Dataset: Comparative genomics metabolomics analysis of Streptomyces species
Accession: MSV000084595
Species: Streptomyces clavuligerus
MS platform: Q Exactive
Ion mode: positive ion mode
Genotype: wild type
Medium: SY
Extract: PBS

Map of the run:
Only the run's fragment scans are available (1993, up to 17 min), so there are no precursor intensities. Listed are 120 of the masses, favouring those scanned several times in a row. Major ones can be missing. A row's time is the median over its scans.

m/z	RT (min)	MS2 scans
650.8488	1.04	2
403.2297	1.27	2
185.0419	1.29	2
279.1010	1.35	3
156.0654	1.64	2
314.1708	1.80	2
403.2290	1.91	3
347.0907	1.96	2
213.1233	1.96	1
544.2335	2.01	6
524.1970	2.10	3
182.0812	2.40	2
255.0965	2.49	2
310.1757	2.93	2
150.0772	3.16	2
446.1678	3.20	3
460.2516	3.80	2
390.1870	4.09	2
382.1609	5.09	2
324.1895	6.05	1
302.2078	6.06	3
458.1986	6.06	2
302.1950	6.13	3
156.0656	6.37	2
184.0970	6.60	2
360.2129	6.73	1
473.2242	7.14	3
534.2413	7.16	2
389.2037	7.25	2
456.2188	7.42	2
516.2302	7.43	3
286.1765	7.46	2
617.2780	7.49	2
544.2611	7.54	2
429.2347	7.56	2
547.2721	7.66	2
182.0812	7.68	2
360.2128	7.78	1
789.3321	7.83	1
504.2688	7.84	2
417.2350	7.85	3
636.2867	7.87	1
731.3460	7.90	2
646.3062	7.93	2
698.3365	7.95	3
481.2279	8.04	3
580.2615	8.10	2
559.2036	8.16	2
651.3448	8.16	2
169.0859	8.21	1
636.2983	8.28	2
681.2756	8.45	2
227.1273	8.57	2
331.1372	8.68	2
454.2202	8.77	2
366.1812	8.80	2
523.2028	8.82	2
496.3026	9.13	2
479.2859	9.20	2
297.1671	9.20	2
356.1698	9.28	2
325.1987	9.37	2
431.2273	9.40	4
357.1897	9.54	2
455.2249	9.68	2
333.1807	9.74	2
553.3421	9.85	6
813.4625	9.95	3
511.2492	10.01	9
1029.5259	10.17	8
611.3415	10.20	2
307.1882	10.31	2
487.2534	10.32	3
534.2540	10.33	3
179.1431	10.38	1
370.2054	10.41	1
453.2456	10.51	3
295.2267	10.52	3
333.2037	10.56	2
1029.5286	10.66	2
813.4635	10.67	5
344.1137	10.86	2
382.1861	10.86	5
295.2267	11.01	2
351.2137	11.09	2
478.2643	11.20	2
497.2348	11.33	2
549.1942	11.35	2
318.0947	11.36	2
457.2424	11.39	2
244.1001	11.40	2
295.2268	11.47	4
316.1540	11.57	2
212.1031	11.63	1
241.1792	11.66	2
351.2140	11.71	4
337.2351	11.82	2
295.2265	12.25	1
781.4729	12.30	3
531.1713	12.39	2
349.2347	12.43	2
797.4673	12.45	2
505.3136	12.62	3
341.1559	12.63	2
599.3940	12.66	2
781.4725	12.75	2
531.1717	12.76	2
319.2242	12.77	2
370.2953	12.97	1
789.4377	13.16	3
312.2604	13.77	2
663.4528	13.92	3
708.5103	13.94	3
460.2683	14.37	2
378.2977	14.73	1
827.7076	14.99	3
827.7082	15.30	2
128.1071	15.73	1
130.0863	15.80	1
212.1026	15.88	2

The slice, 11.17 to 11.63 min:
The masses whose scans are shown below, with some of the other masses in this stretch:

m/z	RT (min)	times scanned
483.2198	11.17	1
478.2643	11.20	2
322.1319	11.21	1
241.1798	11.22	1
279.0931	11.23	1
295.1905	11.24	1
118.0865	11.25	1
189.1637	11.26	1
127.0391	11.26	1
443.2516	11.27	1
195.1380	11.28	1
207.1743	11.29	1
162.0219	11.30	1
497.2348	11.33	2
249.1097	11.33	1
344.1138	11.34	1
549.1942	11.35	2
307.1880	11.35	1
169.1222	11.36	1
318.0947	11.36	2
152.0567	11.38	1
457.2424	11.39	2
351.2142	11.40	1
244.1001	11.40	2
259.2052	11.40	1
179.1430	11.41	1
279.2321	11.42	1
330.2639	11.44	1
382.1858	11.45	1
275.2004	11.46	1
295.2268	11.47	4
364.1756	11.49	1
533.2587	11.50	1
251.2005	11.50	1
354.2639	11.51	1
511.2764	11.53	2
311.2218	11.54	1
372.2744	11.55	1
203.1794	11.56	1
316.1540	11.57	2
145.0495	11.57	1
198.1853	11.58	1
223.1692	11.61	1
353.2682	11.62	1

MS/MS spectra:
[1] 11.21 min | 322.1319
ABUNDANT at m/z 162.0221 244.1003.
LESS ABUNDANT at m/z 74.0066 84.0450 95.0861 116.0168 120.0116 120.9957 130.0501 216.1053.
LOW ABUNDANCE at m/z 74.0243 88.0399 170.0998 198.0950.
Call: Best ion formula, uncertain: C13H24NO6S+.
Peak assignments: m/z 74.0066 C2H4NS+ | m/z 84.0450 C4H6NO+ | m/z 95.0861 C7H11+ | m/z 116.0168 C4H6NOS+ | m/z 120.0116 C3H6NO2S+ | m/z 120.9957 C3H5O3S+ | m/z 130.0501 C5H8NO3+ (C8H16O3S lost) | m/z 162.0221 C5H8NO3S+ (C8H16O3 lost) | m/z 216.1053 C10H18NO2S+ (C3H6O4 lost) | m/z 244.1003 C11H18NO3S+ (C2H6O3 lost)

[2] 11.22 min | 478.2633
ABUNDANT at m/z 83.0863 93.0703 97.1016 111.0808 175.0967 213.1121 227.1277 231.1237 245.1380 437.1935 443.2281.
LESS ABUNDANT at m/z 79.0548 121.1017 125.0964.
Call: Mass differences fit H2O + NH3 to 443.2281. Small ions: 125.0964 C8H13O+, 121.1017 C9H13+, 111.0808 C7H11O+, 97.1016 C7H13+, 93.0703 C7H9+, 79.0548 C6H7+.

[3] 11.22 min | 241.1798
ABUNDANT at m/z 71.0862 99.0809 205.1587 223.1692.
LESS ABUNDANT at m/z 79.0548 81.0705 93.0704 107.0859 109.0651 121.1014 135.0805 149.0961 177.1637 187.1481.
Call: Tentatively the lipid FA 14:2;O (C14H24O3, [M+H]+).
Peak assignments: m/z 71.0862 C5H11+ (C9H14O3 lost) | m/z 79.0548 C6H7+ (C8H18O3 lost) | m/z 81.0705 C6H9+ (C8H16O3 lost) | m/z 93.0704 C7H9+ (C7H16O3 lost) | m/z 99.0809 C6H11O+ (C8H14O2 lost) | m/z 107.0859 C8H11+ (C6H14O3 lost) | m/z 109.0651 C7H9O+ (C7H16O2 lost) | m/z 121.1014 C9H13+ (C5H12O3 lost) | m/z 177.1637 C13H21+ (CH2O2 + H2O lost) | m/z 187.1481 C14H19+ (3 H2O lost) | m/z 205.1587 C14H21O+ (2 H2O lost) | m/z 223.1692 C14H23O2+ (H2O lost)

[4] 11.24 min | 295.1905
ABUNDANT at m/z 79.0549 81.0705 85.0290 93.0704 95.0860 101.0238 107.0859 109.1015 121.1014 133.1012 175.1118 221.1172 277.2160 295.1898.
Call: Ion formula C17H27O4+; adduct and structure open.
Peak assignments: m/z 79.0549 C6H7+ | m/z 81.0705 C6H9+ | m/z 85.0290 C4H5O2+ | m/z 93.0704 C7H9+ | m/z 95.0860 C7H11+ | m/z 101.0238 C4H5O3+ (C13H22O lost) | m/z 107.0859 C8H11+ (C9H16O4 lost) | m/z 109.1015 C8H13+ (C9H14O4 lost) | m/z 121.1014 C9H13+ (C8H14O4 lost) | m/z 133.1012 C10H13+ (C7H14O4 lost) | m/z 175.1118 C12H15O+ (C5H12O3 lost) | m/z 221.1172 C13H17O3+ (C4H10O lost) | m/z 295.1898 C17H27O4+ precursor

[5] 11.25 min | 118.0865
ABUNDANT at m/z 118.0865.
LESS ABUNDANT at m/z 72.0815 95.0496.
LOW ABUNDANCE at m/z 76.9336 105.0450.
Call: Ion formula C5H12NO2+; adduct and structure open. Class: Carboxylic acids and derivatives.
Peak assignments: m/z 72.0815 C4H10N+ (CH2O2 lost) | m/z 118.0865 C5H12NO2+ precursor

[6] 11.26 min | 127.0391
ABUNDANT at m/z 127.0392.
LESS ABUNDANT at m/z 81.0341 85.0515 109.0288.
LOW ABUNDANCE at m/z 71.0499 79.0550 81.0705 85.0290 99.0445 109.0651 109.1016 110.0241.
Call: Ion formula C6H7O3+; adduct and structure open.
Peak assignments: m/z 71.0499 C4H7O+ (C2O2 lost) | m/z 81.0341 C5H5O+ (CH2O2 lost) | m/z 85.0290 C4H5O2+ (C2H2O lost) | m/z 99.0445 C5H7O2+ (CO lost) | m/z 109.0288 C6H5O2+ (H2O lost) | m/z 127.0392 C6H7O3+ precursor

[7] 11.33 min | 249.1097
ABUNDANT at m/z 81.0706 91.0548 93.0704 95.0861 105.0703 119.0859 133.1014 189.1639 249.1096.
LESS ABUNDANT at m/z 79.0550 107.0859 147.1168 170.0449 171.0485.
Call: Ion formula C12H18NaO4+; adduct and structure open. This ion alone may not settle the call.
Peak assignments: m/z 79.0550 C6H7+ (C6H11NaO4 lost) | m/z 81.0706 C6H9+ (C6H9NaO4 lost) | m/z 91.0548 C7H7+ (C5H11NaO4 lost) | m/z 93.0704 C7H9+ (C5H9NaO4 lost) | m/z 95.0861 C7H11+ (C5H7NaO4 lost) | m/z 105.0703 C8H9+ (C4H9NaO4 lost) | m/z 107.0859 C8H11+ (C4H7NaO4 lost) | m/z 119.0859 C9H11+ (C3H7NaO4 lost) | m/z 133.1014 C10H13+ (C2H5NaO4 lost) | m/z 147.1168 C11H15+ (CH3NaO4 lost) | m/z 249.1096 C12H18NaO4+ precursor

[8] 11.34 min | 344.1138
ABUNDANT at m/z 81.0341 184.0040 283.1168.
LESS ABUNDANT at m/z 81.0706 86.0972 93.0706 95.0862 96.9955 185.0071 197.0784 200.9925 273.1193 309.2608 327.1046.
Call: Small ions: 95.0862 C7H11+, 93.0706 C7H9+, 81.0706 C6H9+, 81.0341 C5H5O+.

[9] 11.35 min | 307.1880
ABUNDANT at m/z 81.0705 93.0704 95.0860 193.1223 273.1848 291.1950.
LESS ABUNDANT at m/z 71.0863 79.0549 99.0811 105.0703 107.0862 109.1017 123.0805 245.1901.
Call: Ion C16H28NaO4+, likely [M+Na]+ of C16H28O4; structure open. This scan alone may not settle the call.
Peak assignments: m/z 71.0863 C5H11+ | m/z 79.0549 C6H7+ | m/z 81.0705 C6H9+ | m/z 93.0704 C7H9+ | m/z 95.0860 C7H11+ | m/z 99.0811 C6H11O+ | m/z 105.0703 C8H9+ | m/z 107.0862 C8H11+ | m/z 109.1017 C8H13+ (C8H15NaO4 lost) | m/z 123.0805 C8H11O+ (C8H17NaO3 lost) | m/z 193.1223 C12H17O2+

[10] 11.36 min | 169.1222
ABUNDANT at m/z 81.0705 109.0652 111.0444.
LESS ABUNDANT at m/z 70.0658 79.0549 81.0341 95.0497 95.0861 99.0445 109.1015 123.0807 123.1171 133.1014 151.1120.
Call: Mass differences fit CH2O2 to 123.1171, C2H6O to 123.0807, C2H4O2 to 109.1015. Small ions: 151.1120 C10H15O+, 123.1171 C9H15+, 123.0807 C8H11O+, 111.0444 C6H7O2+, 109.1015 C8H13+, 109.0652 C7H9O+, 99.0445 C5H7O2+, 95.0861 C7H11+, 95.0497 C6H7O+, 81.0705 C6H9+, 81.0341 C5H5O+, 79.0549 C6H7+.

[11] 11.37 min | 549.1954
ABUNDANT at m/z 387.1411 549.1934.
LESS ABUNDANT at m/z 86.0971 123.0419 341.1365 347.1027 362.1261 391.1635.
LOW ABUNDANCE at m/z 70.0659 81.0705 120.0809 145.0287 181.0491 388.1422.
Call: Small ions: 120.0809 C8H10N+, 86.0971 C5H12N+, 81.0705 C6H9+.

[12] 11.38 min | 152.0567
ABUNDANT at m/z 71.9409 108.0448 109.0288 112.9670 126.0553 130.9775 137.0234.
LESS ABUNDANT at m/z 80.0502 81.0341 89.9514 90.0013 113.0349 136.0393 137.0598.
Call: Small ions: 136.0393 C7H6NO2+, 113.0349 C4H5N2O2+, 109.0288 C6H5O2+, 108.0448 C6H6NO+, 81.0341 C5H5O+, 80.0502 C5H6N+.

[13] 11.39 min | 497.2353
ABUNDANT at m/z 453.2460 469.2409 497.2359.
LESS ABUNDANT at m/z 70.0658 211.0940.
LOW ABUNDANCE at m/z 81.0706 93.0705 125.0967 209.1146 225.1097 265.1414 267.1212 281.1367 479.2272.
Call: Mass differences fit CO to 469.2409, CO2 to 453.2460.

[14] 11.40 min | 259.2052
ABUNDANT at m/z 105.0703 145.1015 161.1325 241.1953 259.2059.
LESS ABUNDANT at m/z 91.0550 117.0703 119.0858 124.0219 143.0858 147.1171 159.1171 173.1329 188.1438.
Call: Level 4: C18H27O+.
Peak assignments: m/z 91.0550 C7H7+ (C11H20O lost) | m/z 105.0703 C8H9+ (C10H18O lost) | m/z 117.0703 C9H9+ (C9H18O lost) | m/z 119.0858 C9H11+ (C9H16O lost) | m/z 143.0858 C11H11+ (C7H16O lost) | m/z 145.1015 C11H13+ (C7H14O lost) | m/z 147.1171 C11H15+ (C7H12O lost) | m/z 159.1171 C12H15+ (C6H12O lost) | m/z 161.1325 C12H17+ (C6H10O lost) | m/z 173.1329 C13H17+ (C5H10O lost) | m/z 241.1953 C18H25+ (H2O lost) | m/z 259.2059 C18H27O+ precursor

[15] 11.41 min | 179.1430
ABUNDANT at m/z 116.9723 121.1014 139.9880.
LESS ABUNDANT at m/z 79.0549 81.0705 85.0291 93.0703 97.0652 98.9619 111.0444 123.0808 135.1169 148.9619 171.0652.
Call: Ion formula C12H19O+; adduct and structure open. This scan alone may not settle the call. Much of the strong signal is not assigned to this ion.

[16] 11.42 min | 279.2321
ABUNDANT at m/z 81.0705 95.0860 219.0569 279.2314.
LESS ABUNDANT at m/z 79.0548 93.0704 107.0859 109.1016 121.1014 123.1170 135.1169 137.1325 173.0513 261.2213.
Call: Ion formula C18H31O2+; adduct and structure open.
Peak assignments: m/z 79.0548 C6H7+ | m/z 81.0705 C6H9+ (C12H22O2 lost) | m/z 93.0704 C7H9+ (C11H22O2 lost) | m/z 95.0860 C7H11+ (C11H20O2 lost) | m/z 107.0859 C8H11+ (C10H20O2 lost) | m/z 109.1016 C8H13+ (C10H18O2 lost) | m/z 121.1014 C9H13+ (C9H18O2 lost) | m/z 123.1170 C9H15+ (C9H16O2 lost) | m/z 135.1169 C10H15+ (C8H16O2 lost) | m/z 137.1325 C10H17+ (C8H14O2 lost) | m/z 261.2213 C18H29O+ (H2O lost) | m/z 279.2314 C18H31O2+ precursor

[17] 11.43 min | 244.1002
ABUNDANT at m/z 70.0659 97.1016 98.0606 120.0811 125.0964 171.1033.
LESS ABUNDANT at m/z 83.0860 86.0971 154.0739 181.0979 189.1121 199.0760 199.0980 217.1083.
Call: Best ion formula, uncertain: C11H18NO3S+. This scan alone may not settle the call.
Peak assignments: m/z 70.0659 C4H8N+ (C7H10O3S lost) | m/z 83.0860 C6H11+ (C5H7NO3S lost) | m/z 86.0971 C5H12N+ (C6H6O3S lost) | m/z 97.1016 C7H13+ (C4H5NO3S lost) | m/z 98.0606 C5H8NO+ (C6H10O2S lost) | m/z 120.0811 C8H10N+ (C3H8O3S lost) | m/z 125.0964 C8H13O+ (C3H5NO2S lost)

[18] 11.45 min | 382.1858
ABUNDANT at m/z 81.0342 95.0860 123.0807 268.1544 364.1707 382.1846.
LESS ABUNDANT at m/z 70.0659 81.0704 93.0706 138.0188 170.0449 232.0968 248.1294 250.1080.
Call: Ion C19H28NO7+, likely [M+H]+ of C19H27NO7; structure open.
Peak assignments: m/z 70.0659 C4H8N+ | m/z 81.0342 C5H5O+ | m/z 81.0704 C6H9+ | m/z 93.0706 C7H9+ | m/z 95.0860 C7H11+ | m/z 123.0807 C8H11O+ | m/z 138.0188 C6H4NO3+ | m/z 170.0449 C7H8NO4+ | m/z 232.0968 C13H14NO3+ (C6H14O4 lost) | m/z 248.1294 C14H18NO3+ (C5H10O4 lost) | m/z 250.1080 C13H16NO4+ (C6H12O3 lost) | m/z 268.1544 C14H22NO4+ (C5H6O3 lost) | m/z 382.1846 C19H28NO7+ precursor

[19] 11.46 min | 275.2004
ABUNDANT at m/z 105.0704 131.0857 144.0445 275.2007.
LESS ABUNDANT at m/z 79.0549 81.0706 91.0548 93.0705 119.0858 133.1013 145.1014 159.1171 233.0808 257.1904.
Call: Ion formula C18H27O2+; adduct and structure open.
Peak assignments: m/z 79.0549 C6H7+ (C12H20O2 lost) | m/z 81.0706 C6H9+ (C12H18O2 lost) | m/z 91.0548 C7H7+ (C11H20O2 lost) | m/z 93.0705 C7H9+ (C11H18O2 lost) | m/z 105.0704 C8H9+ (C10H18O2 lost) | m/z 119.0858 C9H11+ (C9H16O2 lost) | m/z 131.0857 C10H11+ (C8H16O2 lost) | m/z 133.1013 C10H13+ (C8H14O2 lost) | m/z 145.1014 C11H13+ (C7H14O2 lost) | m/z 159.1171 C12H15+ (C6H12O2 lost) | m/z 257.1904 C18H25O+ (H2O lost) | m/z 275.2007 C18H27O2+ precursor

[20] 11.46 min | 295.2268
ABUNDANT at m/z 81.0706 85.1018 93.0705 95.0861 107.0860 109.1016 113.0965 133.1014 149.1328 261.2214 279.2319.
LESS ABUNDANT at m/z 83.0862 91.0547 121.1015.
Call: Formula only (level 4): ion C18H31O3+; adduct uncertain.
Peak assignments: m/z 81.0706 C6H9+ | m/z 83.0862 C6H11+ | m/z 85.1018 C6H13+ | m/z 91.0547 C7H7+ | m/z 93.0705 C7H9+ | m/z 95.0861 C7H11+ | m/z 107.0860 C8H11+ (C10H20O3 lost) | m/z 109.1016 C8H13+ (C10H18O3 lost) | m/z 113.0965 C7H13O+ (C11H18O2 lost) | m/z 121.1015 C9H13+ (C9H18O3 lost) | m/z 133.1014 C10H13+ (C8H18O3 lost) | m/z 149.1328 C11H17+ (C7H14O3 lost)

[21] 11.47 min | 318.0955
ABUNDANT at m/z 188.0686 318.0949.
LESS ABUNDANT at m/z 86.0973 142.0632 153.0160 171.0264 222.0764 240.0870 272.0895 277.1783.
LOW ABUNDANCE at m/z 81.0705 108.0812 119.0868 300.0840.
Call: Ion C14H17NNaO6+, likely [M+Na]+ of C14H17NO6; structure open.
Peak assignments: m/z 81.0705 C6H9+ | m/z 86.0973 C5H12N+ | m/z 108.0812 C7H10N+ | m/z 119.0868 C9H11+ (C5H6NNaO6 lost) | m/z 142.0632 C8H9NNa+ (C6H8O6 lost) | m/z 153.0160 C5H6NaO4+ (C9H11NO2 lost) | m/z 171.0264 C5H8NaO5+ (C9H9NO lost) | m/z 188.0686 C9H11NNaO2+ (C5H6O4 lost) | m/z 222.0764 C11H12NO4+ (C3H5NaO2 lost) | m/z 240.0870 C11H14NO5+ (C3H3NaO lost) | m/z 272.0895 C13H15NNaO4+ (CH2O2 lost) | m/z 300.0840 C14H15NNaO5+ (H2O lost) | m/z 318.0949 C14H17NNaO6+ precursor

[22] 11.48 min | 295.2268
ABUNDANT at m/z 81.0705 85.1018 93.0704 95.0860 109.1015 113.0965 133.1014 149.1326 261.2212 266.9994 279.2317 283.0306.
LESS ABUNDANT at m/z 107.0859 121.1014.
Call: Formula only (level 4): ion C18H31O3+; adduct uncertain.
Peak assignments: m/z 81.0705 C6H9+ | m/z 85.1018 C6H13+ | m/z 93.0704 C7H9+ | m/z 95.0860 C7H11+ | m/z 107.0859 C8H11+ (C10H20O3 lost) | m/z 109.1015 C8H13+ (C10H18O3 lost) | m/z 113.0965 C7H13O+ (C11H18O2 lost) | m/z 121.1014 C9H13+ (C9H18O3 lost) | m/z 133.1014 C10H13+ (C8H18O3 lost) | m/z 149.1326 C11H17+ (C7H14O3 lost)

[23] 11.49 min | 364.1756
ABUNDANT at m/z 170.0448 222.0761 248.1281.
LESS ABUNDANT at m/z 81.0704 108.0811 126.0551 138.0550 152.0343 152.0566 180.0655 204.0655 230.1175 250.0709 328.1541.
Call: Ion formula C19H26NO6+; adduct and structure open.
Peak assignments: m/z 81.0704 C6H9+ | m/z 108.0811 C7H10N+ | m/z 126.0551 C6H8NO2+ | m/z 138.0550 C7H8NO2+ | m/z 152.0343 C7H6NO3+ | m/z 152.0566 C4H10NO5+ | m/z 170.0448 C7H8NO4+ (C12H18O2 lost) | m/z 180.0655 C9H10NO3+ (C10H16O3 lost) | m/z 204.0655 C11H10NO3+ (C8H16O3 lost) | m/z 222.0761 C11H12NO4+ (C8H14O2 lost) | m/z 230.1175 C14H16NO2+ (C5H10O4 lost) | m/z 248.1281 C14H18NO3+ (C5H8O3 lost) | m/z 250.0709 C12H12NO5+ (C7H14O lost) | m/z 328.1541 C19H22NO4+ (2 H2O lost)

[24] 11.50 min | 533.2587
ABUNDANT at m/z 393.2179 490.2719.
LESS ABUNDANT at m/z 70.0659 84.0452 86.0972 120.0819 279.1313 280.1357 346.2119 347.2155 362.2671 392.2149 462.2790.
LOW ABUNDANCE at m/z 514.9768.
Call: Best ion formula, uncertain: C24H38N4NaO8+. This ion alone may not settle the call. Much of the strong signal is not assigned to this ion.

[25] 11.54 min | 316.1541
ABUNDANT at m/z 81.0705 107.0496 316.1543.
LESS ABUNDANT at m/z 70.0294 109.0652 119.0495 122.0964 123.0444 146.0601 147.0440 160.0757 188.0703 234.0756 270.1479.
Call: Ion C18H22NO4+, likely [M+H]+ of C18H21NO4; structure open.
Peak assignments: m/z 70.0294 C3H4NO+ | m/z 81.0705 C6H9+ | m/z 107.0496 C7H7O+ | m/z 109.0652 C7H9O+ | m/z 119.0495 C8H7O+ (C10H15NO3 lost) | m/z 122.0964 C8H12N+ (C10H10O4 lost) | m/z 123.0444 C7H7O2+ (C11H15NO2 lost) | m/z 146.0601 C9H8NO+ (C9H14O3 lost) | m/z 147.0440 C9H7O2+ (C9H15NO2 lost) | m/z 160.0757 C10H10NO+ (C8H12O3 lost) | m/z 188.0703 C11H10NO2+ (C7H12O2 lost) | m/z 316.1543 C18H22NO4+ precursor

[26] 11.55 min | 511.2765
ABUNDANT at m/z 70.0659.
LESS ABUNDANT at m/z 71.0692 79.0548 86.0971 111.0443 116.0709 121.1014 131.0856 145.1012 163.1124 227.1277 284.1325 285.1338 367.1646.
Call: Ion C24H39N4O8+, likely [M+H]+ of C24H38N4O8; structure open. This scan alone may not settle the call.
Peak assignments: m/z 70.0659 C4H8N+ | m/z 79.0548 C6H7+ | m/z 86.0971 C5H12N+ | m/z 111.0443 C6H7O2+ | m/z 116.0709 C5H10NO2+ | m/z 121.1014 C9H13+ | m/z 131.0856 C10H11+ | m/z 145.1012 C11H13+ | m/z 163.1124 C11H15O+ | m/z 227.1277 C12H19O4+ | m/z 285.1338 C14H21O6+

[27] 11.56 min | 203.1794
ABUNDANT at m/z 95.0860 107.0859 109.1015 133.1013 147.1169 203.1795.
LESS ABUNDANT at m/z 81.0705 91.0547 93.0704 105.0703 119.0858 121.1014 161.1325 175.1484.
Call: Ion formula C15H23+; adduct and structure open.
Peak assignments: m/z 81.0705 C6H9+ (C9H14 lost) | m/z 91.0547 C7H7+ (C8H16 lost) | m/z 93.0704 C7H9+ (C8H14 lost) | m/z 95.0860 C7H11+ (C8H12 lost) | m/z 105.0703 C8H9+ (C7H14 lost) | m/z 107.0859 C8H11+ (C7H12 lost) | m/z 109.1015 C8H13+ (C7H10 lost) | m/z 119.0858 C9H11+ (C6H12 lost) | m/z 121.1014 C9H13+ (C6H10 lost) | m/z 133.1013 C10H13+ (C5H10 lost) | m/z 147.1169 C11H15+ (C4H8 lost) | m/z 161.1325 C12H17+ (C3H6 lost) | m/z 175.1484 C13H19+ (C2H4 lost) | m/z 203.1795 C15H23+ precursor

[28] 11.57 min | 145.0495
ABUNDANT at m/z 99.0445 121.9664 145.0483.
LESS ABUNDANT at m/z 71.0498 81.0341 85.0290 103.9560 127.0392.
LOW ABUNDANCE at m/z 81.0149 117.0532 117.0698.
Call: Ion formula C6H9O4+; adduct and structure open.
Peak assignments: m/z 71.0498 C4H7O+ (C2H2O3 lost) | m/z 81.0341 C5H5O+ (CH2O2 + H2O lost) | m/z 85.0290 C4H5O2+ (C2H4O2 lost) | m/z 99.0445 C5H7O2+ (CH2O2 lost) | m/z 127.0392 C6H7O3+ (H2O lost) | m/z 145.0483 C6H9O4+ precursor

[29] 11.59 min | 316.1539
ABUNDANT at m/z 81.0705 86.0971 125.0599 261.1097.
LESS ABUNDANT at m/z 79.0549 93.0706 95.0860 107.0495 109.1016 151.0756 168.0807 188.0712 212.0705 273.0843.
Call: Best ion formula, uncertain: C18H22NO4+.
Peak assignments: m/z 79.0549 C6H7+ | m/z 81.0705 C6H9+ | m/z 86.0971 C5H12N+ | m/z 93.0706 C7H9+ | m/z 95.0860 C7H11+ | m/z 107.0495 C7H7O+ | m/z 109.1016 C8H13+ | m/z 125.0599 C7H9O2+ (C11H13NO2 lost) | m/z 151.0756 C9H11O2+ (C9H11NO2 lost) | m/z 168.0807 C12H10N+ (C6H12O4 lost) | m/z 188.0712 C11H10NO2+ (C7H12O2 lost) | m/z 212.0705 C13H10NO2+ (C5H12O2 lost)

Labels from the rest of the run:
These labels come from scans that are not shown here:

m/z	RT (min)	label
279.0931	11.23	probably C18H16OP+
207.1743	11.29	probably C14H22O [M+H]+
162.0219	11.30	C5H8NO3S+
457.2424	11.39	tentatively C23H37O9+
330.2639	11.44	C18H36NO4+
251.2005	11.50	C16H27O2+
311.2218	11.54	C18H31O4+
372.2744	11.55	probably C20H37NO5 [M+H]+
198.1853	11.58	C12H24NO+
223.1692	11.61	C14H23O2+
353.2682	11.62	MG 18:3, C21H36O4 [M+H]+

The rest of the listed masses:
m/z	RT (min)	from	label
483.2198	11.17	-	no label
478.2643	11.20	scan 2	no label
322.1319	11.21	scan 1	tentatively C13H24NO6S+
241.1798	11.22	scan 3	tentatively FA 14:2;O, C14H24O3 [M+H]+
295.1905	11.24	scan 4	C17H27O4+
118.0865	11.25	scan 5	C5H12NO2+
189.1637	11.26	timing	probably [M+H-H2O]+ of the molecule that gives 207.1743 (C14H22O)
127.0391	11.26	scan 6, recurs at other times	C6H7O3+ (perhaps background, or a peak's tail)
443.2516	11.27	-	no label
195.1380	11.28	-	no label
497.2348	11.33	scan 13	no label
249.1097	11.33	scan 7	probably C12H18NaO4+
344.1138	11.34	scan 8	no label
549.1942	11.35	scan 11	no label
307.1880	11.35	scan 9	probably C16H28O4 [M+Na]+
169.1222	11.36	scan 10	no label
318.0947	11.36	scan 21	probably C14H17NO6 [M+Na]+
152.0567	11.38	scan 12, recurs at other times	no label (perhaps background, or a peak's tail)
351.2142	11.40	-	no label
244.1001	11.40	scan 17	tentatively C11H18NO3S+
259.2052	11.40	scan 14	C18H27O+
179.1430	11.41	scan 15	probably C12H19O+ (the spectrum may be mixed)
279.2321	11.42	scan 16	C18H31O2+
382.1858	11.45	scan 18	probably C19H27NO7 [M+H]+
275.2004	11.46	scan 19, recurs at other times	C18H27O2+ (perhaps background, or a peak's tail)
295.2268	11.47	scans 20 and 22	C18H31O3+
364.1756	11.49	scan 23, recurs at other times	C19H26NO6+ (perhaps background, or a peak's tail)
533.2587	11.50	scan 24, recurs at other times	tentatively C24H38N4NaO8+ (the spectrum may be mixed) (perhaps background, or a peak's tail)
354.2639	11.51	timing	probably [M+H-H2O]+ of the molecule that gives 372.2744 (C20H37NO5)
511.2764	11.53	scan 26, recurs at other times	probably C24H38N4O8 [M+H]+ (perhaps background, or a peak's tail)
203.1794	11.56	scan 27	C15H23+
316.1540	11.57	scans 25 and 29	probably C18H21NO4 [M+H]+
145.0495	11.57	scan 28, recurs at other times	C6H9O4+ (perhaps background, or a peak's tail)

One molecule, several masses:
- At 11.29 min, 2 masses probably come from one molecule, C14H22O: 207.1743 [M+H]+ and 189.1637 [M+H-H2O]+.
- At 11.55 min, 2 masses probably come from one molecule, C20H37NO5: 372.2744 [M+H]+ and 354.2639 [M+H-H2O]+.